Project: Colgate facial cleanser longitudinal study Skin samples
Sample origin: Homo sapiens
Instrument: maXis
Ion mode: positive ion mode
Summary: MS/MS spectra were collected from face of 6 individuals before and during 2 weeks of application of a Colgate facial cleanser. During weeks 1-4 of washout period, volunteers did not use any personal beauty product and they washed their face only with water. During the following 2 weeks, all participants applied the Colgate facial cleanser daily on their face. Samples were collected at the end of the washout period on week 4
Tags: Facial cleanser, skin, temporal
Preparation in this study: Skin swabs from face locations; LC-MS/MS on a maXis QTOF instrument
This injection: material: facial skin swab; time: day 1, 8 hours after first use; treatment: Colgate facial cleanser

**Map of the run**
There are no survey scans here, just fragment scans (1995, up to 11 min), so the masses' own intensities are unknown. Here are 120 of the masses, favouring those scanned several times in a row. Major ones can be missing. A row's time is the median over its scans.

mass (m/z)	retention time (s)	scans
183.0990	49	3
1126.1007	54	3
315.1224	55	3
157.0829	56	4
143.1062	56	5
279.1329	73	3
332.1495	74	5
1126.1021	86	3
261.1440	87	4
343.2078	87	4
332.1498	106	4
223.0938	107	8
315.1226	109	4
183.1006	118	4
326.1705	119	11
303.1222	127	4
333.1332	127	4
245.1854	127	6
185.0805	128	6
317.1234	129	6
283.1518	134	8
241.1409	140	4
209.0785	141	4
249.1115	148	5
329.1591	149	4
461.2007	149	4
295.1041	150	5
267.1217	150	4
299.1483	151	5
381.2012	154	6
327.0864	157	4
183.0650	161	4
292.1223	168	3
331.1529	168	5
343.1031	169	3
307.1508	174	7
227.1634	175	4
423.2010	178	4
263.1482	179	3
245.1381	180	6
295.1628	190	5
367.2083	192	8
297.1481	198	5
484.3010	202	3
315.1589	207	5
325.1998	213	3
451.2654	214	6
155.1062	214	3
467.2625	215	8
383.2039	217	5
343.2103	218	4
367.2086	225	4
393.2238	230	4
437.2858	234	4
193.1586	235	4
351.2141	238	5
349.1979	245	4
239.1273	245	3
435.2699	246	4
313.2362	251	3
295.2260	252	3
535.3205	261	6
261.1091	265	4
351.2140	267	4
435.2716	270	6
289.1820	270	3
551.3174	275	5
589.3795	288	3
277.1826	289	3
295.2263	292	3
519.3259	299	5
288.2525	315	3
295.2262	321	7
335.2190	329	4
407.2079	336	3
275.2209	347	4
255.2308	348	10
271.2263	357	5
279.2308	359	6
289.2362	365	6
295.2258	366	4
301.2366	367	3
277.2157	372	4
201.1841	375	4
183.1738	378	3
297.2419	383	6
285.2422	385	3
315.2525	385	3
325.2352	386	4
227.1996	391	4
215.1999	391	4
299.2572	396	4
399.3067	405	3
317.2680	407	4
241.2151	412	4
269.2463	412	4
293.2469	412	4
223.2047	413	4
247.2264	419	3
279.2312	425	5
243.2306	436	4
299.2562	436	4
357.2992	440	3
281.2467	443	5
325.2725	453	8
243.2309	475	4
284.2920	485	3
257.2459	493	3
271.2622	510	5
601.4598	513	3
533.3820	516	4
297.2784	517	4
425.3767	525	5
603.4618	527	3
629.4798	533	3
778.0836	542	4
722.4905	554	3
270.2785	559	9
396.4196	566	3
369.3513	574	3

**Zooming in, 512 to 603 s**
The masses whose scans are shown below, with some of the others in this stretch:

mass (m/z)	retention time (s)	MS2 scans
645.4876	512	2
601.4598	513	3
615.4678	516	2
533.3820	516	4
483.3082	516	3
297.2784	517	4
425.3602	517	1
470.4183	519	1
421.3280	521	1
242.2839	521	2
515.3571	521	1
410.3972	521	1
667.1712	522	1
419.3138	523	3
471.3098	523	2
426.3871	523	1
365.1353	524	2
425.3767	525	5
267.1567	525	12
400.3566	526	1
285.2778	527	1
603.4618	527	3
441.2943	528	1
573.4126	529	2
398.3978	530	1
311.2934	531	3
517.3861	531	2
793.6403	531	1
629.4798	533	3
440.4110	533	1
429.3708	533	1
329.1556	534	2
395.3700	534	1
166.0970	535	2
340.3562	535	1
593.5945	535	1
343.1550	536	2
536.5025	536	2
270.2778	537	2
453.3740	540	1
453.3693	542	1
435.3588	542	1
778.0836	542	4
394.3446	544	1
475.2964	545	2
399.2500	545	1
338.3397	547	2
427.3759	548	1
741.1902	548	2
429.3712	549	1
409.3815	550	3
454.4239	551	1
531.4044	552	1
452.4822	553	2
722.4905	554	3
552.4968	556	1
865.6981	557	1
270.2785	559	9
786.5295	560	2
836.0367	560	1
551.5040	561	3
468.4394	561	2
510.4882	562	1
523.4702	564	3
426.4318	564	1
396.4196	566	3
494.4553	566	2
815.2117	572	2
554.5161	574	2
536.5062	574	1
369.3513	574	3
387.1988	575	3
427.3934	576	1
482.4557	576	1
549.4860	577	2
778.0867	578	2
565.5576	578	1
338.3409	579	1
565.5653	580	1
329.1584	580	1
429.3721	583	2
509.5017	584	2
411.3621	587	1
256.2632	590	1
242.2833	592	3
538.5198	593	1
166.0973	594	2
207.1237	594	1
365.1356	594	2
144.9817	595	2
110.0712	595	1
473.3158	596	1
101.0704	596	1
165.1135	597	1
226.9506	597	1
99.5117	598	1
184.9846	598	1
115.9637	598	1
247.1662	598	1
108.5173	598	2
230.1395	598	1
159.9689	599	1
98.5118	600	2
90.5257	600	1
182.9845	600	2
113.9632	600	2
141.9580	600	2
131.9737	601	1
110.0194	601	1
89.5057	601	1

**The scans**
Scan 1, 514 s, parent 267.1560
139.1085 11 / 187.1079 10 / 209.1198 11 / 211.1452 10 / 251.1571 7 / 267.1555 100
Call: Ion formula probably C13H24NaO4+.

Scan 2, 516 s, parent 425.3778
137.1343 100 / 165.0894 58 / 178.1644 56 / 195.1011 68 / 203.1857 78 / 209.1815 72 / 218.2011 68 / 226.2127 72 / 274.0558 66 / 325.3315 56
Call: Ion formula probably C30H49O+. A better scan would help confirm this. Much of the strong signal is not assigned to this ion.

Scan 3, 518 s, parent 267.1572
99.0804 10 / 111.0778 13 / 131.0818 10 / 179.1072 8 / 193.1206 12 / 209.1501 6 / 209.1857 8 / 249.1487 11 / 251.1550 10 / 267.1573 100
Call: Ion formula probably C15H23O4+. A better scan would help confirm this.

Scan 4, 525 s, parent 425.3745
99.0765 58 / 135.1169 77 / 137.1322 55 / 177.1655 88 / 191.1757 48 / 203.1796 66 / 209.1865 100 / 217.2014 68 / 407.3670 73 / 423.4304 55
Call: Small ions: 137.1322 C10H17+, 135.1169 C10H15+. No confident formula. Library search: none.

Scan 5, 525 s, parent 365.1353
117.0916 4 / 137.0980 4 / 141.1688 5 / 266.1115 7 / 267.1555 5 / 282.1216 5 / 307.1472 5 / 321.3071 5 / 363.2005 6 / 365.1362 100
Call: The ion is C20H22NaO5+. This ion alone may not settle the call.

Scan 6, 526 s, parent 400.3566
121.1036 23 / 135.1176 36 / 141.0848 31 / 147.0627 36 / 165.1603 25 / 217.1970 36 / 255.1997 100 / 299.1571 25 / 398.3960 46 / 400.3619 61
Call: Small ions: 135.1176 C10H15+. No confident formula. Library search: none.

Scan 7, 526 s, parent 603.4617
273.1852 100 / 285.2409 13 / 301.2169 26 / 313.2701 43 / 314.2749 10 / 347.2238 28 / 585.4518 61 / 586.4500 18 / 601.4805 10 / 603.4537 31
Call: Precursor loses H2O to 585.4518. Ion formula probably C37H63O6+. A better scan would help confirm this. Estimated probability 0.75.

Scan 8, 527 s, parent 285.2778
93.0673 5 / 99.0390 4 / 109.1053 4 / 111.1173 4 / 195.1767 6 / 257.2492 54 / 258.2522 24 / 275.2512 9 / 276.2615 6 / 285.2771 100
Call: Tentatively ethyl hexadecanoate, CCCCCCCCCCCCCCCC(=O)OCC or a related isomer (C18H36O2, [M+H]+). Estimated probability 0.63. Class: Fatty Acyls.
Candidates for C18H36O2 [M+H]+, with the chance of each:
  ethyl hexadecanoate, CCCCCCCCCCCCCCCC(=O)OCC 0.22
  stearic acid, CCCCCCCCCCCCCCCCCC(=O)O 0.11
  not listed 0.67

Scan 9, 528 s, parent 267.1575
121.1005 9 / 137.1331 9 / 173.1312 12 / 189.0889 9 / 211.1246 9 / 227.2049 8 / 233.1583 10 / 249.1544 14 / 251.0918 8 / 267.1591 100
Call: Precursor loses C6H10O4 to 121.1005. Ion formula probably C15H23O4+. A better scan would help confirm this.

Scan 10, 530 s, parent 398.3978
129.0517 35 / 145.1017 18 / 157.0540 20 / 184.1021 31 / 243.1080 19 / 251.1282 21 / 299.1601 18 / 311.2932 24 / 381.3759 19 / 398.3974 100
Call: Ion formula probably C25H52NO2+. Much of the strong signal is not assigned to this ion.

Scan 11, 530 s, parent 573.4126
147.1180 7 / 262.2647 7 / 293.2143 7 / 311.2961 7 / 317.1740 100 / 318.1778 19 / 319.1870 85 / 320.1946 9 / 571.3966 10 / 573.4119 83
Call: Ion formula probably C33H58NaO6+. A better scan would help confirm this. Estimated probability 0.75.

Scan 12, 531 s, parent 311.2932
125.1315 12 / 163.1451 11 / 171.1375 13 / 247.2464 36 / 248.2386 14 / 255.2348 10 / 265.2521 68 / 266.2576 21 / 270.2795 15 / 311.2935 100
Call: Precursor loses C2H6O to 265.2521. Likely the lipid FA 18:1 ethyl ester (C20H38O2, [M+H]+).

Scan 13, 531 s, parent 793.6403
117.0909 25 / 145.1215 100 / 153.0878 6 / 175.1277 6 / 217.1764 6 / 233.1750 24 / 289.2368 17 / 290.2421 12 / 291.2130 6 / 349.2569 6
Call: Ion formula probably C44H89O11+. Estimated probability 0.53.

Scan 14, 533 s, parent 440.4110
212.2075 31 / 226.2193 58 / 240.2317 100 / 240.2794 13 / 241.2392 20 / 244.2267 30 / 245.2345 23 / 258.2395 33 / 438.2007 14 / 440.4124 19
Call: Ion formula probably C27H54NO3+. A better scan would help confirm this.

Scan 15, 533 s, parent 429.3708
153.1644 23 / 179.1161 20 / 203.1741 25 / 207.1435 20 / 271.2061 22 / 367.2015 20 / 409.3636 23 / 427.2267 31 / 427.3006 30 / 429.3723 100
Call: The ion is C29H49O2+. A better scan would help confirm this. Much of the strong signal is not assigned to this ion.

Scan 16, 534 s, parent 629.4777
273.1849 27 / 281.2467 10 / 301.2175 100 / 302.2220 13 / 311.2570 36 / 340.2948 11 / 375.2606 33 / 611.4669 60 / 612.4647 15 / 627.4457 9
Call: Precursor loses H2O to 611.4669. Peaks explained: 611.4669 C39H63O5+, 311.2570 C19H35O3+, 301.2175 C20H29O2+. Ion formula probably C39H65O6+. Estimated probability 0.63.

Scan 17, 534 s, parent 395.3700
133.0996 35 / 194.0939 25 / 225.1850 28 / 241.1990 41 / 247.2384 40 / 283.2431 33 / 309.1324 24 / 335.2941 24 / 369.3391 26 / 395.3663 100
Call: Ion formula probably C29H47+. A better scan would help confirm this. Much of the strong signal is not assigned to this ion.

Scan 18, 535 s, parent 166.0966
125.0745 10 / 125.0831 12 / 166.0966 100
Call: Ion formula probably C8H12N3O+. A better scan would help confirm this. Estimated probability 0.72.

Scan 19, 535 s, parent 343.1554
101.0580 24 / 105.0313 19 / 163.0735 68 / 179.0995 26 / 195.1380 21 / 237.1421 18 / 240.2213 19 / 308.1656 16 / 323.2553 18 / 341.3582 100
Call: Ion formula probably C20H23O5+. A better scan would help confirm this. Much of the strong signal is not assigned to this ion.

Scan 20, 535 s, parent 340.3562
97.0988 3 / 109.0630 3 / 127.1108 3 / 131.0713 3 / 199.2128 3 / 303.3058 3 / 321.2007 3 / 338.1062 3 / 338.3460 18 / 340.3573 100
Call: Ion formula probably C22H46NO+. A better scan would help confirm this.

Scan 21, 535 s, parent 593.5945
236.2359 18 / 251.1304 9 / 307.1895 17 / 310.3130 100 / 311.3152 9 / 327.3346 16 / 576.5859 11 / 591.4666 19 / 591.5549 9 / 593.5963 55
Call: Likely formula C38H76N2O2 ([M+H]+, ion C38H77N2O2+).

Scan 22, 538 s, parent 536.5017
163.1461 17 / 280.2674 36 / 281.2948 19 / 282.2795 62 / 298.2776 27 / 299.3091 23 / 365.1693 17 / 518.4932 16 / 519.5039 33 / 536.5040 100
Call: Precursor loses H2O to 518.4932. Fragments: 518.4932 C34H64NO2+, 282.2795 C18H36NO+. Ion formula probably C34H66NO3+.

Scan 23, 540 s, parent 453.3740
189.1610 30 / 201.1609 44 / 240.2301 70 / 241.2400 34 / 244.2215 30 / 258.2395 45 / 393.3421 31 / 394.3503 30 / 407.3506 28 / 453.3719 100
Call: The ion is C31H49O2+. A better scan would help confirm this. Much of the strong signal is not assigned to this ion.

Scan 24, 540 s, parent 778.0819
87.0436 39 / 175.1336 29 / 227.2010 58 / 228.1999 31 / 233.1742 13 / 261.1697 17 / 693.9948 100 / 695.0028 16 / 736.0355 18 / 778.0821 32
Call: Precursor loses C3H6 to 736.0355. Small ions: 87.0436 C4H7O2+. No confident formula. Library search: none.

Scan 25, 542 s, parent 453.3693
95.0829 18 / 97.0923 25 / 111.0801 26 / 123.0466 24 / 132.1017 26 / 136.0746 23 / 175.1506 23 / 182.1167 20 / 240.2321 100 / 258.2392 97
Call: The ion is C31H49O2+. A better scan would help confirm this. Much of the strong signal is not assigned to this ion.

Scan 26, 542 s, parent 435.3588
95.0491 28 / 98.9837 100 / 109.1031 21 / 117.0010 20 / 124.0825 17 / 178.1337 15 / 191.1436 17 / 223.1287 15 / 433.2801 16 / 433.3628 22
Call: Assigned product ions: 191.1436 C13H19O+, 98.9837 H4O4P+, 95.0491 C6H7O+. Likely formula C24H51O4P ([M+H]+, ion C24H52O4P+). Estimated probability 0.81. Class: Organic phosphoric acids and derivatives.
Candidates for C24H51O4P [M+H]+, with the chance of each:
  Tris(2-ethylhexyl)phosphate, CCCCC(CC)COP(=O)(OCC(CC)CCCC)OCC(CC)CCCC 0.43
  not listed 0.57

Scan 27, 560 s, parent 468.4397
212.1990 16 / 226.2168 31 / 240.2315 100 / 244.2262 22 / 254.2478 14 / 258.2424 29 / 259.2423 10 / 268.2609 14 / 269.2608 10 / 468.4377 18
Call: Assigned ions: 258.2424 C15H32NO2+, 254.2478 C16H32NO+, 244.2262 C14H30NO2+, 240.2315 C15H30NO+, 226.2168 C14H28NO+, 212.1990 C13H26NO+. Likely formula C29H57NO3 ([M+H]+, ion C29H58NO3+). Estimated probability 0.92. Class: Fatty Acyls.

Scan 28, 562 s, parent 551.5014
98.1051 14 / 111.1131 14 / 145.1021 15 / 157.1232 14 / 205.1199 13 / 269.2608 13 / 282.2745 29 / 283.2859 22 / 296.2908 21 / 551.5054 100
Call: Small ions: 157.1232 C9H17O2+, 145.1021 C11H13+. No confident formula. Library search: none.

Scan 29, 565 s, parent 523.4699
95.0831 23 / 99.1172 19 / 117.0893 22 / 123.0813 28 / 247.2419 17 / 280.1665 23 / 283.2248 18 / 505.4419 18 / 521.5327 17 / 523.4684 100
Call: Small ions: 123.0813 C8H11O+, 99.1172 C7H15+. No confident formula. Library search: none.

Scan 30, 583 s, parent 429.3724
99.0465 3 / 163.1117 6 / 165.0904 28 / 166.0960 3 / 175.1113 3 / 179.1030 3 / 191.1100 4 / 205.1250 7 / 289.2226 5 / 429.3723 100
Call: The ion is C29H49O2+. Estimated probability 0.99.

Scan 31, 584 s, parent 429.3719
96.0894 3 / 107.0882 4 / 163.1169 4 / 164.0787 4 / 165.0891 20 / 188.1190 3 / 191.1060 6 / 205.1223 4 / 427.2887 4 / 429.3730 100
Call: Assigned product ions: 205.1223 C13H17O2+, 191.1060 C12H15O2+. The ion is C29H49O2+.

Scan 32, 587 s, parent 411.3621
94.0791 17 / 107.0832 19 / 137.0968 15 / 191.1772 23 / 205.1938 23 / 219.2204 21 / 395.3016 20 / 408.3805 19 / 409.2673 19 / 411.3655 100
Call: Small ions: 137.0968 C9H13O+. No confident formula. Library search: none.

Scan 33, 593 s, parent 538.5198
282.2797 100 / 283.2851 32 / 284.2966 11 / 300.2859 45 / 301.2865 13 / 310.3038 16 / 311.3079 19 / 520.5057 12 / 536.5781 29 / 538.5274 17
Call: Tentatively the lipid Cer 34:1;O2 (C34H67NO3, [M+H]+).

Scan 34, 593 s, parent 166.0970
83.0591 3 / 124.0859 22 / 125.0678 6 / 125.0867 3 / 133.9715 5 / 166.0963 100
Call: Likely formula C8H11N3O ([M+H]+, ion C8H12N3O+). Estimated probability 0.93.
Candidates for C8H11N3O [M+H]+, with the chance of each:
  N-(2,5-dimethylpyrimidin-4-yl)acetamide, CC(=O)Nc1nc(C)ncc1C (in silico) 0.07
  CC(=O)Nc1cc(C)cc(N)n1 (in silico) 0.03
  not listed 0.90

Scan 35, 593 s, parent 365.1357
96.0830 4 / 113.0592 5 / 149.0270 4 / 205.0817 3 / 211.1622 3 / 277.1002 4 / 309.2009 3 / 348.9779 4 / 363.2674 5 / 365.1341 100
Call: Ion formula probably C20H22NaO5+. This ion alone may not settle the call.

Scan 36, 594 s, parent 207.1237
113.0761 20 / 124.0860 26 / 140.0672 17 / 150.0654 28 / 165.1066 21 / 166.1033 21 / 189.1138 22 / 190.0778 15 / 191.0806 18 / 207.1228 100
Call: Precursor loses H2O to 189.1138. The ion is C10H15N4O+. This ion alone may not settle the call.

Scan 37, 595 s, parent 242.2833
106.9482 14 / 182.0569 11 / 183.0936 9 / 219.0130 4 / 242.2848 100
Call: The ion is C16H36N+.

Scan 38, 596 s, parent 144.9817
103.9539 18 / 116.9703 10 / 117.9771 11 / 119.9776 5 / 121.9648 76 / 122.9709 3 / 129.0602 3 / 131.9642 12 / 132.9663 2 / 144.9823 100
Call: Reads as inorganic or metal-containing ion. Estimated probability 0.80.

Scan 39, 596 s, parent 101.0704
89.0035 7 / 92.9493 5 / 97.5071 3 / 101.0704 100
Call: Ion formula probably C4H9N2O+. A better scan would help confirm this.

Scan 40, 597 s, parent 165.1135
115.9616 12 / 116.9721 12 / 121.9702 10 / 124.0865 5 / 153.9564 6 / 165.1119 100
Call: Ion formula probably C8H13N4+. A better scan would help confirm this.

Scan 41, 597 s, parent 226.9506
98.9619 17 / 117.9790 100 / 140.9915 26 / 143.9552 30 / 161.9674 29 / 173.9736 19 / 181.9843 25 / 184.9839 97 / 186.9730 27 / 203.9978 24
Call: Reads as salt cluster ion. A better scan would help confirm this. Estimated probability 0.78.

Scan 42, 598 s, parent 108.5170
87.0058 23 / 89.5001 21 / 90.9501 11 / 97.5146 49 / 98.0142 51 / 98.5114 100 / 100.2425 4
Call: Reads as inorganic or metal-containing ion. A better scan would help confirm this. Estimated probability 0.75.

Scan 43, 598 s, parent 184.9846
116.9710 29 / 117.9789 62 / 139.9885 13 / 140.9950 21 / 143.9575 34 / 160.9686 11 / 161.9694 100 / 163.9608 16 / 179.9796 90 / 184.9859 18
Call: Reads as inorganic or metal-containing ion. Estimated probability 0.80.

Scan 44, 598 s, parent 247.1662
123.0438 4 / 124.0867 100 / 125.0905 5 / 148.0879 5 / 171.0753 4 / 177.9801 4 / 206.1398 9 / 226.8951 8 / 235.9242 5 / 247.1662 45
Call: The ion is C12H19N6+. A better scan would help confirm this. Estimated probability 0.95.

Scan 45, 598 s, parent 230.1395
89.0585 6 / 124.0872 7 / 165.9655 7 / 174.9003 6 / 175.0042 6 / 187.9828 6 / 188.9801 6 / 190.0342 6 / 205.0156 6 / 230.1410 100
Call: Ion formula probably C12H16N5+. This ion alone may not settle the call.

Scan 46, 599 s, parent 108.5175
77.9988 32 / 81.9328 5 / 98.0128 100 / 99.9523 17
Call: Reads as inorganic or metal-containing ion. A better scan would help confirm this. Estimated probability 0.77.

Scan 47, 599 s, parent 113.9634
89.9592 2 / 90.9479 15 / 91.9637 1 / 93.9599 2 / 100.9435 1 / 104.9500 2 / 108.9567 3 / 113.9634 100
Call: Reads as inorganic or metal-containing ion. Estimated probability 0.80.

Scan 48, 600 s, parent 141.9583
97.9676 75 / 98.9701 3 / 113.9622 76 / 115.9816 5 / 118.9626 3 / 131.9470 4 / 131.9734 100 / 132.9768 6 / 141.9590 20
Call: Reads as inorganic or metal-containing ion. Estimated probability 0.80.

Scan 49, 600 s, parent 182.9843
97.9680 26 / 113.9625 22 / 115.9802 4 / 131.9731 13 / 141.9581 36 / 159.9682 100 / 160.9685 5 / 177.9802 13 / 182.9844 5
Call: Reads as inorganic or metal-containing ion. Estimated probability 0.80.

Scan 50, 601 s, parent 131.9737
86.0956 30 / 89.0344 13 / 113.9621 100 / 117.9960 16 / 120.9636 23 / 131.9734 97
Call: Reads as iron adduct ion (FeC2H6NO2+). A better scan would help confirm this. Estimated probability 0.92.

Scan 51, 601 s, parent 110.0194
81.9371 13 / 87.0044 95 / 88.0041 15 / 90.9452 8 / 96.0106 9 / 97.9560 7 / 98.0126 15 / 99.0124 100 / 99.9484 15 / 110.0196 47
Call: Reads as inorganic or metal-containing ion. Estimated probability 0.81.

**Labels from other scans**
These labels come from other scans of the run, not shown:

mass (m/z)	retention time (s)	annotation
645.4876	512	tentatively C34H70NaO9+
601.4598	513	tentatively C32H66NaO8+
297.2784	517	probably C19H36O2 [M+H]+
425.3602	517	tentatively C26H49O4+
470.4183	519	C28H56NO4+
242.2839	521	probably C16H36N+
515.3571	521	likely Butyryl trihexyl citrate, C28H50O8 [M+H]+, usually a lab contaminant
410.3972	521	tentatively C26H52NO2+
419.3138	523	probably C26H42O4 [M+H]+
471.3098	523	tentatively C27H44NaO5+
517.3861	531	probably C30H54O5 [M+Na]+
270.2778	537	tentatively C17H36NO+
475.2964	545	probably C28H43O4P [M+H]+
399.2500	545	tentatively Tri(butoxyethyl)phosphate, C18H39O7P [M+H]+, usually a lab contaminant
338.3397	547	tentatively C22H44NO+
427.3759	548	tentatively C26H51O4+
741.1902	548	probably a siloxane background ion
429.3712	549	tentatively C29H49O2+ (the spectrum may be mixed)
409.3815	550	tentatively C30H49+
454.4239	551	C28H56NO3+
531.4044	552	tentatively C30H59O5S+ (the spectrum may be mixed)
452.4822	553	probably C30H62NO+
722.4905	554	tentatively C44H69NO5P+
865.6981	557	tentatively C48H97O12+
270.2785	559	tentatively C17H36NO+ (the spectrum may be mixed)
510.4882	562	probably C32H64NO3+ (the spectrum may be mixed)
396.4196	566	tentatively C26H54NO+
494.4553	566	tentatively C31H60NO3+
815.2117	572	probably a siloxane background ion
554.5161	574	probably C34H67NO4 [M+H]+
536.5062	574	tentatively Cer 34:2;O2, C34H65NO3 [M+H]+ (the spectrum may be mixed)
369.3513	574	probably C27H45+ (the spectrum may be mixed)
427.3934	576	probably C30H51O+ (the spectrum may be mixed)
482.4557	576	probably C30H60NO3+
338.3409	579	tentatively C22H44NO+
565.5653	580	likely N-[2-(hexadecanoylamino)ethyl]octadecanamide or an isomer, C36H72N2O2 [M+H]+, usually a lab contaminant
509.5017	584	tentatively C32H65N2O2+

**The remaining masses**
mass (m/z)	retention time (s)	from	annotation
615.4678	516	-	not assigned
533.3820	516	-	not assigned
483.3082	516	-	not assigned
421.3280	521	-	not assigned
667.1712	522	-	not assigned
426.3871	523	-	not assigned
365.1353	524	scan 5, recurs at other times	probably C20H22NaO5+ (perhaps background, or a peak's tail)
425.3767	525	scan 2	tentatively C30H49O+ (the spectrum may be mixed)
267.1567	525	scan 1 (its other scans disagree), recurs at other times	tentatively C13H24NaO4+ (perhaps background, or a peak's tail)
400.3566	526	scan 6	not assigned
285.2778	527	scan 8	tentatively ethyl hexadecanoate or an isomer, C18H36O2 [M+H]+
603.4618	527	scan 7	tentatively C37H63O6+
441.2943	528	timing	probably [M+Na]+ of the molecule that gives 419.3138 (C26H42O4)
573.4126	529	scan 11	tentatively C33H58NaO6+
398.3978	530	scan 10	tentatively C25H52NO2+ (the spectrum may be mixed)
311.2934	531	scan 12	likely FA 18:1 ethyl ester, C20H38O2 [M+H]+
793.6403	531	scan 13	tentatively C44H89O11+
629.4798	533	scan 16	tentatively C39H65O6+
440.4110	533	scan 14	tentatively C27H54NO3+
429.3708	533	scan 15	probably C29H49O2+ (the spectrum may be mixed)
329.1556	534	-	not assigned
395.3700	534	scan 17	tentatively C29H47+ (the spectrum may be mixed)
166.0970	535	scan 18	tentatively C8H12N3O+
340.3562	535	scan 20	tentatively C22H46NO+
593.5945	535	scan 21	probably C38H76N2O2 [M+H]+
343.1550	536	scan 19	tentatively C20H23O5+ (the spectrum may be mixed)
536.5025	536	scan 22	tentatively C34H66NO3+
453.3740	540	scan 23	probably C31H49O2+ (the spectrum may be mixed)
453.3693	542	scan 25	probably C31H49O2+ (the spectrum may be mixed)
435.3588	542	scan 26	probably C24H51O4P [M+H]+
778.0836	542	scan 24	not assigned
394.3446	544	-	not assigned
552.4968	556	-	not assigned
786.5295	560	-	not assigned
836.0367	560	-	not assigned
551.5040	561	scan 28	not assigned
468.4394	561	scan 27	probably C29H57NO3 [M+H]+
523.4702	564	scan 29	not assigned
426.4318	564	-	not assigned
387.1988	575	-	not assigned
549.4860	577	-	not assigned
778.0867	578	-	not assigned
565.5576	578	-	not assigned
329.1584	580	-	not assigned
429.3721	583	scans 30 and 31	C29H49O2+
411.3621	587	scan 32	not assigned
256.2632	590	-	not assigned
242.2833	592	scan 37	probably C16H36N+
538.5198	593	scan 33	tentatively Cer 34:1;O2, C34H67NO3 [M+H]+
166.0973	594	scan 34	probably C8H11N3O [M+H]+
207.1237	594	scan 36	probably C10H15N4O+
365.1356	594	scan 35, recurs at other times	tentatively C20H22NaO5+ (perhaps background, or a peak's tail)
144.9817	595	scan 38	probably an inorganic or metal-containing ion
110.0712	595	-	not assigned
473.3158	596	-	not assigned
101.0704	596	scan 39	tentatively C4H9N2O+
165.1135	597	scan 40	tentatively C8H13N4+
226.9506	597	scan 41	probably a salt cluster ion
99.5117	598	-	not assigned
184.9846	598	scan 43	probably an inorganic or metal-containing ion
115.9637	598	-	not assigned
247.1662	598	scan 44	probably C12H19N6+
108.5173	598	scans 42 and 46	probably an inorganic or metal-containing ion
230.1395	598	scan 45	tentatively C12H16N5+
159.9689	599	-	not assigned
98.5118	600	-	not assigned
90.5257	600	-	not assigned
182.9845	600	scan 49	probably an inorganic or metal-containing ion
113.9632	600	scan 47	probably an inorganic or metal-containing ion
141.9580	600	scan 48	probably an inorganic or metal-containing ion
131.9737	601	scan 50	probably an iron adduct ion
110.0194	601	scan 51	probably an inorganic or metal-containing ion
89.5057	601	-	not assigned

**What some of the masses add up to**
- At 523 s, 2 masses probably come from one molecule, C26H42O4: 419.3138 [M+H]+ and 441.2943 [M+Na]+.